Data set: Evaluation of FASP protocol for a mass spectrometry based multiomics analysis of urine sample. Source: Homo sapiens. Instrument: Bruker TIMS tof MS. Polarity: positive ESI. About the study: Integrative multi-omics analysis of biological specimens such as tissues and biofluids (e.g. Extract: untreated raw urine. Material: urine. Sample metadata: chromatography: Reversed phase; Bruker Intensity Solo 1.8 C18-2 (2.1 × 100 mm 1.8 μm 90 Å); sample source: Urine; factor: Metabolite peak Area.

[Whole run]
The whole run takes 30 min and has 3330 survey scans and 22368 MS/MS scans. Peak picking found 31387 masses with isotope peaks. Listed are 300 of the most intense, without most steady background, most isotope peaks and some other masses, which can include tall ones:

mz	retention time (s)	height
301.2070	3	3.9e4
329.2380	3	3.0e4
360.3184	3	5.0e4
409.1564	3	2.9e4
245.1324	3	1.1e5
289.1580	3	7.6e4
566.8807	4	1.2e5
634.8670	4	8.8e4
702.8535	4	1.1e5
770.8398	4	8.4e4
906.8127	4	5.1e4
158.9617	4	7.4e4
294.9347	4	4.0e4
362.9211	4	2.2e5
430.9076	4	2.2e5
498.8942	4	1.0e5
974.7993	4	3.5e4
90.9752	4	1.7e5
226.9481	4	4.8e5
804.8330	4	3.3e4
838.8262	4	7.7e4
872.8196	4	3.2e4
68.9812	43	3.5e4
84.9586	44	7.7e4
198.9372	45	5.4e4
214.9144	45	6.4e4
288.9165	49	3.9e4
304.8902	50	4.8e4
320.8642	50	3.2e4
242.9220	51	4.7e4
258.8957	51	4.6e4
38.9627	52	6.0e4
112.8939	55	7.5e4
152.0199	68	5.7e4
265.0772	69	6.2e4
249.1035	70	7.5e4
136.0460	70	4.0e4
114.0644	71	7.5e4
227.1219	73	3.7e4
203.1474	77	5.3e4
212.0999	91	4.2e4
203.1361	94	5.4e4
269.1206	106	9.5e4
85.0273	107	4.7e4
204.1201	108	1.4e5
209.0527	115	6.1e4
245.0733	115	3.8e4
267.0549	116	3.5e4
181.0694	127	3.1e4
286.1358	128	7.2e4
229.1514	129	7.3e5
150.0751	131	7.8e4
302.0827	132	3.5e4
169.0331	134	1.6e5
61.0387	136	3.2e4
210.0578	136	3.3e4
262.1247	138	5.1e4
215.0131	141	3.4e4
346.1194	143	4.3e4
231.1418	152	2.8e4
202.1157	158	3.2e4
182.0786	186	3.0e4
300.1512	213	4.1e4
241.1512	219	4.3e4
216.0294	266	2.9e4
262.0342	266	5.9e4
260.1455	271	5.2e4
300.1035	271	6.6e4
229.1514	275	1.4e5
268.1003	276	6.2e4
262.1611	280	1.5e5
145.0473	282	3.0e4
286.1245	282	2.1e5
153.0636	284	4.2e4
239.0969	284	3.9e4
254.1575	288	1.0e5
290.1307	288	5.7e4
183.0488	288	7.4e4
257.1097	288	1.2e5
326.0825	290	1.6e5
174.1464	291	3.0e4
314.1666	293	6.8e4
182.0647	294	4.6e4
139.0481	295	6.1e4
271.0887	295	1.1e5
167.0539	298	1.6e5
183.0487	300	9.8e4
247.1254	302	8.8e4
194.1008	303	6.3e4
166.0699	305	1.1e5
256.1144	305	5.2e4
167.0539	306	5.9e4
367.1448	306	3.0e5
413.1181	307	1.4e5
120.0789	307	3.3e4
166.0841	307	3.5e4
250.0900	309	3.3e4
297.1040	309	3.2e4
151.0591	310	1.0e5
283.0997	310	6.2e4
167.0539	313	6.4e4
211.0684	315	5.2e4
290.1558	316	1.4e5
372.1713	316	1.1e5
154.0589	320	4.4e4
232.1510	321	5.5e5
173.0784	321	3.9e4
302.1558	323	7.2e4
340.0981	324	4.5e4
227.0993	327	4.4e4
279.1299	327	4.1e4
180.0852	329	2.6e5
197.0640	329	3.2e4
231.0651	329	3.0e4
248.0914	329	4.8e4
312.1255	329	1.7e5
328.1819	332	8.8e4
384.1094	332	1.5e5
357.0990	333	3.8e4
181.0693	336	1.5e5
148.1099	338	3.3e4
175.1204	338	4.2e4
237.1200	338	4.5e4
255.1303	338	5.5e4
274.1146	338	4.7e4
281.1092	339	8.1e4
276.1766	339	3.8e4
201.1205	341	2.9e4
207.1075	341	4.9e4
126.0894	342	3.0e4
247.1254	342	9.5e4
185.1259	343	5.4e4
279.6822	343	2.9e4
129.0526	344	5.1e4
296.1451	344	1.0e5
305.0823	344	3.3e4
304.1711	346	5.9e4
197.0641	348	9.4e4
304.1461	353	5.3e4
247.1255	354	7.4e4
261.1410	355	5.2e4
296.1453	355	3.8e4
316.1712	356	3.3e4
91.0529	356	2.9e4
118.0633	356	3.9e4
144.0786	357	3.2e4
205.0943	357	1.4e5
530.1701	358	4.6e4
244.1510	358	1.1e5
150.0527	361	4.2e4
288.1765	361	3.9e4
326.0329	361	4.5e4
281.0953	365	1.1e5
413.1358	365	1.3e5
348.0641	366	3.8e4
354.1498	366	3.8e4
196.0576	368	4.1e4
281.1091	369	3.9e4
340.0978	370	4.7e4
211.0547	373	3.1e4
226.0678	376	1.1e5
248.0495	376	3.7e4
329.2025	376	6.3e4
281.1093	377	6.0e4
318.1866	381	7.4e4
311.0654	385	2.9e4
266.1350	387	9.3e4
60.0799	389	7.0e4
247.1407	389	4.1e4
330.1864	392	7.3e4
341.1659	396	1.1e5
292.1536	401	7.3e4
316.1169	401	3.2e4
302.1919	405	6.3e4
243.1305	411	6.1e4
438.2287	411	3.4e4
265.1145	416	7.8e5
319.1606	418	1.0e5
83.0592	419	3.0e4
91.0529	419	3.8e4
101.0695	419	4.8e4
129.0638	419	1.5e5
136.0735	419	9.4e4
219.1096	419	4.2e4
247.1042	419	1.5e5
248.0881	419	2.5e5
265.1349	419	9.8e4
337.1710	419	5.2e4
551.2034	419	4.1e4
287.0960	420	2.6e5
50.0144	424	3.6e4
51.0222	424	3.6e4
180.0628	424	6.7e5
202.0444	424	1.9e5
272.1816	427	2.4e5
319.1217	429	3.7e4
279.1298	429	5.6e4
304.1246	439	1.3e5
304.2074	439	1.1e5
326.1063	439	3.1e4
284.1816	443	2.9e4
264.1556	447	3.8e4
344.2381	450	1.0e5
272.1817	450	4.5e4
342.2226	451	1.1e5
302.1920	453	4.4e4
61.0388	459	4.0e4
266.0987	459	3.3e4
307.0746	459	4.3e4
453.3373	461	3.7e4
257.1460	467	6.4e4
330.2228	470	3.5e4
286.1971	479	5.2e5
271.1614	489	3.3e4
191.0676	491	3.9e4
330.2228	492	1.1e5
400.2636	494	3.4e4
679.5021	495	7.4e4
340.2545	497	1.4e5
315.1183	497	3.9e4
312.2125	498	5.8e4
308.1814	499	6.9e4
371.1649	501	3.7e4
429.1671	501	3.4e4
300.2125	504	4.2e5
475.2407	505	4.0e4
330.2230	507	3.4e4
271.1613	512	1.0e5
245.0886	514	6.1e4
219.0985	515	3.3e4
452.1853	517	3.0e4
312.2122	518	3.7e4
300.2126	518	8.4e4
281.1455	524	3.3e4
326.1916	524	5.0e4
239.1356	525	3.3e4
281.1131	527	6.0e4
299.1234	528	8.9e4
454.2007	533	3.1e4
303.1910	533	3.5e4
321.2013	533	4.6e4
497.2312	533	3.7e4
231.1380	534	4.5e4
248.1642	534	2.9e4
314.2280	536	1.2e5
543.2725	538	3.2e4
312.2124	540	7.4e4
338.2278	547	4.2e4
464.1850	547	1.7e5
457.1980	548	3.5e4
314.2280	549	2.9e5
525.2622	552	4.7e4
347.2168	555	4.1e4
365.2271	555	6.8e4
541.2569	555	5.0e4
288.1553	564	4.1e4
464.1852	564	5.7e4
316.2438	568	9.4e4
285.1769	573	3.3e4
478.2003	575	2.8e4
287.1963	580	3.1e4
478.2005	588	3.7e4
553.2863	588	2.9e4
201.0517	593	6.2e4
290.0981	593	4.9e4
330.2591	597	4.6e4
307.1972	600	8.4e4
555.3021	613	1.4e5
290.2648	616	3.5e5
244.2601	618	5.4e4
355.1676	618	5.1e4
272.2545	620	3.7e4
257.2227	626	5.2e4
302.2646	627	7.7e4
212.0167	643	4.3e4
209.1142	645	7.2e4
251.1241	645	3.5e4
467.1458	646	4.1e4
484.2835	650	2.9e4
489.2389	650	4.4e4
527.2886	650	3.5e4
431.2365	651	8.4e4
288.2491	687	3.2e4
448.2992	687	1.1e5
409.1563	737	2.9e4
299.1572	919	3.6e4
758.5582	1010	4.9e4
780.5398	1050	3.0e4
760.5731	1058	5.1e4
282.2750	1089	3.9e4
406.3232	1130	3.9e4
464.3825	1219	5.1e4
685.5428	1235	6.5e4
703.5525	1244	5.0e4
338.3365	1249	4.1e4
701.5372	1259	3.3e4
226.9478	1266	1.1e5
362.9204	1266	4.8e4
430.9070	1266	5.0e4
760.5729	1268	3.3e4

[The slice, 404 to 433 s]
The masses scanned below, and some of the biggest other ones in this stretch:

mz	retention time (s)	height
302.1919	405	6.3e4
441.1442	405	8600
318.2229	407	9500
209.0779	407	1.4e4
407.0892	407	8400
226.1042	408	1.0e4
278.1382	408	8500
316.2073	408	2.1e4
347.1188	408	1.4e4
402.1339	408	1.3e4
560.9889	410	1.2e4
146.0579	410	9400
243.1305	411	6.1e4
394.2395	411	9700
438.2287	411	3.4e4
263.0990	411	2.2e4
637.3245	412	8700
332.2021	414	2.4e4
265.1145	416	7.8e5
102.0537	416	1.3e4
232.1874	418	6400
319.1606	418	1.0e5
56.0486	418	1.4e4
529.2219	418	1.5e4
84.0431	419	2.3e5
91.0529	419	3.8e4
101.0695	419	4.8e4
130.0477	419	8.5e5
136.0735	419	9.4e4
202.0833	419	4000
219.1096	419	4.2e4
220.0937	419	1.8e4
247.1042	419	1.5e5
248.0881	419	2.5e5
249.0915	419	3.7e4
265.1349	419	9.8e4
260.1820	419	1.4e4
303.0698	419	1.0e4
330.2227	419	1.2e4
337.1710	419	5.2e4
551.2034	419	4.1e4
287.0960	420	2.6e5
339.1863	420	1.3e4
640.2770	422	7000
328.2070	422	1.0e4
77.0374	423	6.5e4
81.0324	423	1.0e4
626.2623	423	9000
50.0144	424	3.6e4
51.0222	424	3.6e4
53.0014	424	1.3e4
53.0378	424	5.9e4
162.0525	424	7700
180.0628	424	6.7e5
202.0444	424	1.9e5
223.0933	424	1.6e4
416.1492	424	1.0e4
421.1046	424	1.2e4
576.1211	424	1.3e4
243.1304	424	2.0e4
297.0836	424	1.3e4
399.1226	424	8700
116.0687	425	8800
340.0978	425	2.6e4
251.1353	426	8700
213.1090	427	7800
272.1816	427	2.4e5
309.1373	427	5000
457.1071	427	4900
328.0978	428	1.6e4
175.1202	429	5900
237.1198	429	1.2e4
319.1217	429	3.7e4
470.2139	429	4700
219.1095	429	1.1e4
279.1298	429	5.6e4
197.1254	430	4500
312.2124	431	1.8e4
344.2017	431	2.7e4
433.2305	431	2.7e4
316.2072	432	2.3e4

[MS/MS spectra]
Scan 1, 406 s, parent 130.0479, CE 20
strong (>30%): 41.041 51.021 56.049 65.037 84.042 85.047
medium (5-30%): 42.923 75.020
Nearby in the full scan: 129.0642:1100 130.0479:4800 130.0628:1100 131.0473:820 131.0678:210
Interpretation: The ion is C5H8NO3+. A better scan would help confirm this. Some main peaks are unassigned, so the spectrum may be mixed.

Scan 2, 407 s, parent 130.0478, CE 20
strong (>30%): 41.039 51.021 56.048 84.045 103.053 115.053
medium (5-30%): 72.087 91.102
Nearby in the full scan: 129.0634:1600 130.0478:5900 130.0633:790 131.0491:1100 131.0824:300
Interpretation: Mass differences fit C2H2O3 to 56.048. By mass alone: 56.048 C3H6N+.

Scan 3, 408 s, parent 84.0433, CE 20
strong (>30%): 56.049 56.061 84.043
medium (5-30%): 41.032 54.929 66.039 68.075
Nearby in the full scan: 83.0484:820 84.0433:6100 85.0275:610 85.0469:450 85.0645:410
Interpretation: Elutes with scan 1, which has this ion among its fragments, so it may be a piece broken off in the ion source. From this scan alone: The ion is C4H6NO+. A better scan would help confirm this.

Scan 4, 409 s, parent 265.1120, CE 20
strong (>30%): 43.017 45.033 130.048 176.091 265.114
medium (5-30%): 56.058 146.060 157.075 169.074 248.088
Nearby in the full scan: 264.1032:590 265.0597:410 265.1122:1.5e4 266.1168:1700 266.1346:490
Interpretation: C11H18N2NaO4+; most likely C11H18N2O4 as [M+Na]+. No structure assigned. (p = 0.88). Class: Carboxylic acids and derivatives. This ion alone may not settle the call.
Peak formulas, by exact mass:
- m/z 265.114 C11H18N2NaO4+ precursor
- m/z 248.088 C11H15NNaO4+ loss of NH3
- m/z 176.091 C7H14NO4+ loss of C4H4NNa
- m/z 157.075 C10H9N2+
- m/z 146.060 C9H8NO+
- m/z 45.033 C2H5O+
- m/z 43.017 C2H3O+

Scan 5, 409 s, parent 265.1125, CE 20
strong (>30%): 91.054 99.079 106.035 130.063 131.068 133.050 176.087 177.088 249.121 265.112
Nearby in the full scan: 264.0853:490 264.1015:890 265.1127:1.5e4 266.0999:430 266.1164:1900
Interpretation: C11H18N2NaO4+; most likely C11H18N2O4 as [M+Na]+. No structure assigned. (p = 0.85). Class: Carboxylic acids and derivatives. This ion alone may not settle the call.
Peak formulas, by exact mass:
- m/z 265.112 C11H18N2NaO4+ precursor
- m/z 133.050 C5H9O4+
- m/z 99.079 C6H11O+
- m/z 91.054 C7H7+

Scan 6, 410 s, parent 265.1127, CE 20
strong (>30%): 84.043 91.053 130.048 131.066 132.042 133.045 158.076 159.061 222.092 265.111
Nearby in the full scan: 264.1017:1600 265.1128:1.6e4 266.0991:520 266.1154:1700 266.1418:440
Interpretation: C11H18N2NaO4+; most likely C11H18N2O4 as [M+Na]+. No structure assigned. (p = 0.88). Class: Carboxylic acids and derivatives. This ion alone may not settle the call.
Peak formulas, by exact mass:
- m/z 265.111 C11H18N2NaO4+ precursor
- m/z 159.061 C5H12NaO4+
- m/z 158.076 C5H13NNaO3+

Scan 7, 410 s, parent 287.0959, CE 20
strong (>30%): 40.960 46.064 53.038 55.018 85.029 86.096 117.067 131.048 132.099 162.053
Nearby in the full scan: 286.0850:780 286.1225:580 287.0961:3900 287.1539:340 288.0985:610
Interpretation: [M+Na]+ of C13H16N2O4; a weak lead is Phenylacetylglutamine, NC(=O)CCC(NC(=O)Cc1ccccc1)C(=O)O or something close to it. A better scan would help confirm this. (p = 0.55).
Structure candidates for C13H16N2O4 [M+Na]+, most likely first:
- 31% Phenylacetylglutamine, NC(=O)CCC(NC(=O)Cc1ccccc1)C(=O)O
- 69% something else
Peak formulas, by exact mass:
- m/z 131.048 C9H7O+
- m/z 86.096 C5H12N+
- m/z 85.029 C4H5O2+
- m/z 55.018 C3H3O+
- m/z 53.038 C4H5+
- m/z 46.064 C2H8N+

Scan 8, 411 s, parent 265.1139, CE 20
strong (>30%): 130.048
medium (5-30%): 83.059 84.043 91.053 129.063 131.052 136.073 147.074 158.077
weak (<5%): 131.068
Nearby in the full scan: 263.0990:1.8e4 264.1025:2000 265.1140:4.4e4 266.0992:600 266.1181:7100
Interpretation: [M+H]+ of C13H16N2O4, probably Phenylacetylglutamine, NC(=O)CCC(NC(=O)Cc1ccccc1)C(=O)O. (p = 0.88). Class: Carboxylic acids and derivatives.
Structure candidates for C13H16N2O4 [M+H]+, most likely first:
- 88% Phenylacetylglutamine, NC(=O)CCC(NC(=O)Cc1ccccc1)C(=O)O
- 12% something else
Peak formulas, by exact mass:
- m/z 136.073 C8H10NO+ from *NC(=O)Cc1ccccc1
- m/z 131.068 C6H11O3+
- m/z 130.048 C5H8NO3+ from *C(CCC(N)=O)C(=O)O
- m/z 91.053 C7H7+ benzyl/tropylium
- m/z 84.043 C4H6NO+
- m/z 83.059 C4H7N2+

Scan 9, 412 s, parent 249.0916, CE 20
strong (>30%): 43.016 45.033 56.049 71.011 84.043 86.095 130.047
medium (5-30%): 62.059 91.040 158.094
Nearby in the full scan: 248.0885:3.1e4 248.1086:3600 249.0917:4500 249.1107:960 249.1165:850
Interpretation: [M+H-H2O]+ of C13H15NO5; a weak lead is N-Phenylacetylglutamic acid, O=C(O)CCC(NC(=O)Cc1ccccc1)C(=O)O or something close to it. (p = 0.54) Class: Carboxylic acids and derivatives. What was isolated is the M+1 isotope of that ion.

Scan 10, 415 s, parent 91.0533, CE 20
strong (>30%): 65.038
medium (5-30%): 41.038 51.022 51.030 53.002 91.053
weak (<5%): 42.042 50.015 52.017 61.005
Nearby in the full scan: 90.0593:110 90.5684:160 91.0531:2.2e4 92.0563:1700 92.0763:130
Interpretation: The ion is C7H7+. A better scan would help confirm this. (p = 0.97).
Peak formulas, by exact mass:
- m/z 91.053 C7H7+ precursor
- m/z 65.038 C5H5+ loss of C2H2
- m/z 51.022 C4H3+ loss of C3H4
- m/z 41.038 C3H5+ loss of C4H2

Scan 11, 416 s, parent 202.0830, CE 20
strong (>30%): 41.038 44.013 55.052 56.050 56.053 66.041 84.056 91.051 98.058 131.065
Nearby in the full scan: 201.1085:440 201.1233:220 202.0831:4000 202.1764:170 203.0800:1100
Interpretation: Ion formula probably C12H12NO2+. A better scan would help confirm this. (p = 0.70).
Peak formulas, by exact mass:
- m/z 98.058 C5H8NO+
- m/z 56.050 C3H6N+
- m/z 55.052 C4H7+
- m/z 44.013 CH2NO+
- m/z 41.038 C3H5+

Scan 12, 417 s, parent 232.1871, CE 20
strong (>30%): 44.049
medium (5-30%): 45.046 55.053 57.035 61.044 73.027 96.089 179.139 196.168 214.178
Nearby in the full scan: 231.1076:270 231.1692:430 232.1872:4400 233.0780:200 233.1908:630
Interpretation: The ion is C12H26NO3+. A better scan would help confirm this. (p = 0.94).
Peak formulas, by exact mass:
- m/z 214.178 C12H24NO2+ loss of H2O
- m/z 196.168 C12H22NO+ loss of 2 H2O
- m/z 73.027 C3H5O2+
- m/z 57.035 C3H5O+
- m/z 55.053 C4H7+
- m/z 44.049 C2H6N+

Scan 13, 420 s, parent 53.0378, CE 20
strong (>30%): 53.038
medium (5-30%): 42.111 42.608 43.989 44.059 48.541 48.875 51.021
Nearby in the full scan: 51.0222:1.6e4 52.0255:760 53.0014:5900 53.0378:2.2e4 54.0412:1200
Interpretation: The ion is C4H5+. Possibly formed in the source.

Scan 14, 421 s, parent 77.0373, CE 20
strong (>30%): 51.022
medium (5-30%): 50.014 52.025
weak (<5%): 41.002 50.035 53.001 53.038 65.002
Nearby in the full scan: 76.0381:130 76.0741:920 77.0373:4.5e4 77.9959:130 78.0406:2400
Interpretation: Ion formula probably C6H5+. Possibly formed in the source. (p = 0.81).
Peak formulas, by exact mass:
- m/z 51.022 C4H3+ loss of C2H2

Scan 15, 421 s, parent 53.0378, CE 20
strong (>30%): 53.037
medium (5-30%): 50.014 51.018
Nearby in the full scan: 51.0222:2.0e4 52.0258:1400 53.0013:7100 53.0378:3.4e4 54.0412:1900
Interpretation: Ion formula probably C4H5+. Possibly formed in the source.

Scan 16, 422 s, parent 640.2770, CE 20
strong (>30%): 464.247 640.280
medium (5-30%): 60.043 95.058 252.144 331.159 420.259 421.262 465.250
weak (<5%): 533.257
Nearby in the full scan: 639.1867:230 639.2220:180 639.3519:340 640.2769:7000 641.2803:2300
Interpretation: Formula candidates: C27H46NO16+, score 0.32. Mass differences fit C6H8O6 to 464.247. By mass alone: 60.043 C2H6NO+.

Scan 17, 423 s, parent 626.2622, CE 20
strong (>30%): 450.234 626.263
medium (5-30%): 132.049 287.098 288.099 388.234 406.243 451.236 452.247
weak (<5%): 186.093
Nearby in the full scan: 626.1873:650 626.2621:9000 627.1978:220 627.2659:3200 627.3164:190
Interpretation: Mass differences fit C6H8O6 to 450.234.

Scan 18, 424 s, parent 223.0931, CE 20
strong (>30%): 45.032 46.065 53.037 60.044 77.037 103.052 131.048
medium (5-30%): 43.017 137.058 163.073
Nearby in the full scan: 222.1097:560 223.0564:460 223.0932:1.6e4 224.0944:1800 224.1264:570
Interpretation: Ion formula probably C12H15O4+. A better scan would help confirm this. (p = 0.83).
Structure candidates for C12H14O4 [M+H]+, most likely first:
- 36% Diglycidyl resorcinol ether, c1cc(OCC2CO2)cc(OCC2CO2)c1
- 64% something else
Peak formulas, by exact mass:
- m/z 163.073 C10H11O2+ loss of C2H4O2
- m/z 137.058 C8H9O2+ loss of C4H6O2
- m/z 131.048 C9H7O+ loss of C3H8O3
- m/z 77.037 C6H5+
- m/z 53.037 C4H5+
- m/z 45.032 C2H5O+
- m/z 43.017 C2H3O+

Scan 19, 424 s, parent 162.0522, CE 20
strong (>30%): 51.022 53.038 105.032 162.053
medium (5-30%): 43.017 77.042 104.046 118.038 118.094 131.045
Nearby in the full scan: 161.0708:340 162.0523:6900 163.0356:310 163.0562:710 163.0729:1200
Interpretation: Ion formula probably C9H8NO2+. A better scan would help confirm this. (p = 0.75).
Peak formulas, by exact mass:
- m/z 162.053 C9H8NO2+ precursor
- m/z 105.032 C7H5O+ loss of C2H3NO
- m/z 53.038 C4H5+
- m/z 51.022 C4H3+
- m/z 43.017 C2H3O+

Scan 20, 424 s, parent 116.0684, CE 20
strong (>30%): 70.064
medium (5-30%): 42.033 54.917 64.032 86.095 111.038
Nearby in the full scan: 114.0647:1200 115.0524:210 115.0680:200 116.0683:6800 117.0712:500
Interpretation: Mass differences fit CH2O2 to 70.064. By mass alone: 70.064 C4H8N+, 42.033 C2H4N+. Possible markers: 70.064 (proline immonium).

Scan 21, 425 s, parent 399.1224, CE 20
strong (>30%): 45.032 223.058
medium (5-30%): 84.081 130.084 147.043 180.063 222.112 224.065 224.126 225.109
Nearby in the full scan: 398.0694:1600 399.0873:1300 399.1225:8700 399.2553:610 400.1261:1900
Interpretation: By mass alone: 84.081 C5H10N+, 45.032 C2H5O+. Possible markers: 84.081 (lysine or pipecolate immonium).

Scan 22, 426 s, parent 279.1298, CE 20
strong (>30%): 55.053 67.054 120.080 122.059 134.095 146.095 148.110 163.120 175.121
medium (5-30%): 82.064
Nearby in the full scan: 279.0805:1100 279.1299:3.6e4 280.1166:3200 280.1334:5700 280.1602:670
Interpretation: Formula candidates: C14H19N2O4+, score 0.14. By mass alone: 55.053 C4H7+.

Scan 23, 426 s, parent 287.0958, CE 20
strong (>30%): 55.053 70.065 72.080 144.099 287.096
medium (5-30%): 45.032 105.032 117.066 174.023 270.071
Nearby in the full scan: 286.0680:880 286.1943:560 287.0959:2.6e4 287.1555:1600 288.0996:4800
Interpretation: Mass differences fit NH3 to 270.071. By mass alone: 72.080 C4H10N+, 70.065 C4H8N+, 55.053 C4H7+, 45.032 C2H5O+. Possible markers: 70.065 (proline immonium).

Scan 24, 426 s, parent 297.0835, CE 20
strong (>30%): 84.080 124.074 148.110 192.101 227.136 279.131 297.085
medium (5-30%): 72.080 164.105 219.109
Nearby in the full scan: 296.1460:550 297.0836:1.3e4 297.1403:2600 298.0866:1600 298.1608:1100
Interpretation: Ion formula probably C14H12F3N2O2+. The call may need more than this one scan. Some main peaks are unassigned, so the spectrum may be mixed.

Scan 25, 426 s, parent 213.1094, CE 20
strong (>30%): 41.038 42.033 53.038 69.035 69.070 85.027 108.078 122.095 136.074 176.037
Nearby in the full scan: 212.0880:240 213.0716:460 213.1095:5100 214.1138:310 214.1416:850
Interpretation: Ion formula probably C11H17O4+. A better scan would help confirm this. (p = 0.85).
Peak formulas, by exact mass:
- m/z 85.027 C4H5O2+
- m/z 69.070 C5H9+
- m/z 69.035 C4H5O+
- m/z 53.038 C4H5+
- m/z 41.038 C3H5+

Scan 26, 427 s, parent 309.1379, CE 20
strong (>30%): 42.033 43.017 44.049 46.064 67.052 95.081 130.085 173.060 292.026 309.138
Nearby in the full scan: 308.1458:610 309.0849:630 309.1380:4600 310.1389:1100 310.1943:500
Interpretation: By mass alone: 46.064 C2H8N+, 44.049 C2H6N+, 43.017 C2H3O+, 42.033 C2H4N+.

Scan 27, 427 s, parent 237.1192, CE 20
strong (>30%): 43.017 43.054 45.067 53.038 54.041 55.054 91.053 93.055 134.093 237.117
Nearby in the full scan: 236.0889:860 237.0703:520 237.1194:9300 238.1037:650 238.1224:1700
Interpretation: Formula candidates: C12H17N2O3+, score 0.11. By mass alone: 55.054 C4H7+, 43.054 C3H7+, 43.017 C2H3O+.

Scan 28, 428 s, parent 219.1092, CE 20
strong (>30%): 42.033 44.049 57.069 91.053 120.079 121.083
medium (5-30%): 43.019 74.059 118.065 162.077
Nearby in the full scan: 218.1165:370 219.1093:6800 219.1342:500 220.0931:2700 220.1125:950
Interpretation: The ion is C12H15N2O2+. A better scan would help confirm this. (p = 0.94).
Peak formulas, by exact mass:
- m/z 120.079 C8H10N+ loss of C4H5NO2
- m/z 118.065 C8H8N+
- m/z 91.053 C7H7+
- m/z 74.059 C3H8NO+
- m/z 57.069 C4H9+
- m/z 44.049 C2H6N+
- m/z 43.019 C2H3O+
- m/z 42.033 C2H4N+

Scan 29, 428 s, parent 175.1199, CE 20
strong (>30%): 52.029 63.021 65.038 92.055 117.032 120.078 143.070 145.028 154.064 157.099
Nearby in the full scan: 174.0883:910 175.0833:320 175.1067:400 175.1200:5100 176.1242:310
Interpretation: Formula candidates: C11H15N2+, score 0.36.

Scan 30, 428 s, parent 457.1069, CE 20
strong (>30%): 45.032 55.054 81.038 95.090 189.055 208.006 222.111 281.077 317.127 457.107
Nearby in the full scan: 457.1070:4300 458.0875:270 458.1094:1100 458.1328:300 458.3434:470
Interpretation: Mass differences fit C6H8O6 to 281.077. By mass alone: 55.054 C4H7+, 45.032 C2H5O+.

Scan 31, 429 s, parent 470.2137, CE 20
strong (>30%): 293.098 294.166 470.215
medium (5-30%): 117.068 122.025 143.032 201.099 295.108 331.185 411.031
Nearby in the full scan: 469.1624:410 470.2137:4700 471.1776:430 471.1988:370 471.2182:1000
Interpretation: No confident match or formula.

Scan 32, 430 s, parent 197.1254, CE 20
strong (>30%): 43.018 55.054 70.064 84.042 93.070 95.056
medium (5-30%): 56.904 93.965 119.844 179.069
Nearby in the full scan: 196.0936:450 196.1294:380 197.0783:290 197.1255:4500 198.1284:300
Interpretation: By mass alone: 70.064 C4H8N+, 55.054 C4H7+, 43.018 C2H3O+. Possible markers: 70.064 (proline immonium).

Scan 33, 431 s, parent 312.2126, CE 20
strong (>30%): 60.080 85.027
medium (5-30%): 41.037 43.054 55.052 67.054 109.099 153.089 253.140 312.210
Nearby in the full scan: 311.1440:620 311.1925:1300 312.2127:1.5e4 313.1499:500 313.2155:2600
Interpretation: The ion is C17H30NO4+. (p = 0.96). Class: Fatty Acyls. A better scan would help confirm this.
Peak formulas, by exact mass:
- m/z 253.140 C14H21O4+ loss of C3H9N
- m/z 153.089 C9H13O2+
- m/z 109.099 C8H13+
- m/z 85.027 C4H5O2+
- m/z 67.054 C5H7+
- m/z 60.080 C3H10N+
- m/z 43.054 C3H7+
- m/z 41.037 C3H5+

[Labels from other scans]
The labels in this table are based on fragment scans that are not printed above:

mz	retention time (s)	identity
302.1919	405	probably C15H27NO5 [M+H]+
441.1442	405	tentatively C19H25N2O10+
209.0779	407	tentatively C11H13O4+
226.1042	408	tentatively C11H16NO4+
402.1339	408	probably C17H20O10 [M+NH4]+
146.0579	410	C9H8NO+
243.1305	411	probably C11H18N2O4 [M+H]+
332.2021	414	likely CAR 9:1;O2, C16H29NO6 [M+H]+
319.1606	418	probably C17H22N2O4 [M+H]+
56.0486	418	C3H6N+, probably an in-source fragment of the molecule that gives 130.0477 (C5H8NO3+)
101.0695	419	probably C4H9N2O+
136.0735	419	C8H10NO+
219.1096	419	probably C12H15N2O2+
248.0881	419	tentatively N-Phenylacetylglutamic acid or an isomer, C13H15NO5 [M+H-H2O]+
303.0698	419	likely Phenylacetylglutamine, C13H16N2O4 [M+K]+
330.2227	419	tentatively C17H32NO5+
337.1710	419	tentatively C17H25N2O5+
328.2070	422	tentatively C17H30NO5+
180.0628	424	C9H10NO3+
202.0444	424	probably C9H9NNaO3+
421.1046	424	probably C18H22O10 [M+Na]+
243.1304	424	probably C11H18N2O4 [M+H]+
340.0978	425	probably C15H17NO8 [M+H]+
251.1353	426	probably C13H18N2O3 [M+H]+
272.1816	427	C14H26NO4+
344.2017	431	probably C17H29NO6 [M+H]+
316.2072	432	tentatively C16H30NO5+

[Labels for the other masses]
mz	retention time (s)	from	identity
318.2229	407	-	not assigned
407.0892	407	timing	probably [M+Na]+ of the molecule that gives 402.1339 (C17H20O10)
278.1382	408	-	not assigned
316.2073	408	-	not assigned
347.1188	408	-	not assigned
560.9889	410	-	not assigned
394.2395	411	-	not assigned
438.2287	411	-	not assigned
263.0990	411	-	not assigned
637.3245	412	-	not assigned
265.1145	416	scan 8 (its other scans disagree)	likely Phenylacetylglutamine, C13H16N2O4 [M+H]+
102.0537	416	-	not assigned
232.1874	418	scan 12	probably C12H26NO3+
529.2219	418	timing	probably [2M+H]+ of the molecule that gives 265.1145 (likely Phenylacetylglutamine)
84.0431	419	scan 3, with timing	C4H6NO+, probably an in-source fragment of the molecule that gives 130.0477 (C5H8NO3+)
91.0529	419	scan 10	probably C7H7+
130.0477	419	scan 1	probably C5H8NO3+ (the spectrum may be mixed)
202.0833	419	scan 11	tentatively C12H12NO2+
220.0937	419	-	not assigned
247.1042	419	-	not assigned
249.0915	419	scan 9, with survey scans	probably an isotope peak of 248.0881
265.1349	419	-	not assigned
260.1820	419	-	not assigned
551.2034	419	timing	probably [2M+Na]+ of the molecule that gives 303.0698 (likely Phenylacetylglutamine)
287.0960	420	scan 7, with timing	probably [M+Na]+ of the molecule that gives 303.0698 (likely Phenylacetylglutamine)
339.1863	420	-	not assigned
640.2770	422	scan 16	not assigned
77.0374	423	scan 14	tentatively C6H5+
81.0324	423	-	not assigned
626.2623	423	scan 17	not assigned
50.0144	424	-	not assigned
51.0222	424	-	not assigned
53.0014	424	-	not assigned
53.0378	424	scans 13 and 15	probably C4H5+
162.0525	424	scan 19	tentatively C9H8NO2+
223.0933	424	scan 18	tentatively C12H15O4+
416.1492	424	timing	probably [M+NH4]+ of the molecule that gives 421.1046 (C18H22O10)
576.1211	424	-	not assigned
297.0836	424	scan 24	tentatively C14H12F3N2O2+ (the spectrum may be mixed)
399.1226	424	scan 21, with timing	probably [M+H]+ of the molecule that gives 421.1046 (C18H22O10)
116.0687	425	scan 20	not assigned
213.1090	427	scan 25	tentatively C11H17O4+
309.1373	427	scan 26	not assigned
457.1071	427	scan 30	not assigned
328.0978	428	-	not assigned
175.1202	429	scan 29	not assigned
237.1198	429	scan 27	not assigned
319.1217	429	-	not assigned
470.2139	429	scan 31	not assigned
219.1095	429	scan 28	probably C12H15N2O2+
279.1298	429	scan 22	not assigned
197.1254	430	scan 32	not assigned
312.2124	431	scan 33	probably C17H30NO4+
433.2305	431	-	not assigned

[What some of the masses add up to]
- At 408 s, 2 masses probably come from one molecule, C17H20O10: 402.1339 [M+NH4]+ and 407.0892 [M+Na]+.
- At 416 s, 2 masses probably come from one molecule, likely Phenylacetylglutamine (C13H16N2O4): 265.1145 [M+H]+ and 529.2219 [2M+H]+.
- At 419 s, 3 masses probably come from one molecule, likely Phenylacetylglutamine (C13H16N2O4): 303.0698 [M+K]+, 287.0960 [M+Na]+ and 551.2034 [2M+Na]+.
- At 424 s, 3 masses probably come from one molecule, C18H22O10: 421.1046 [M+Na]+, 399.1226 [M+H]+ and 416.1492 [M+NH4]+.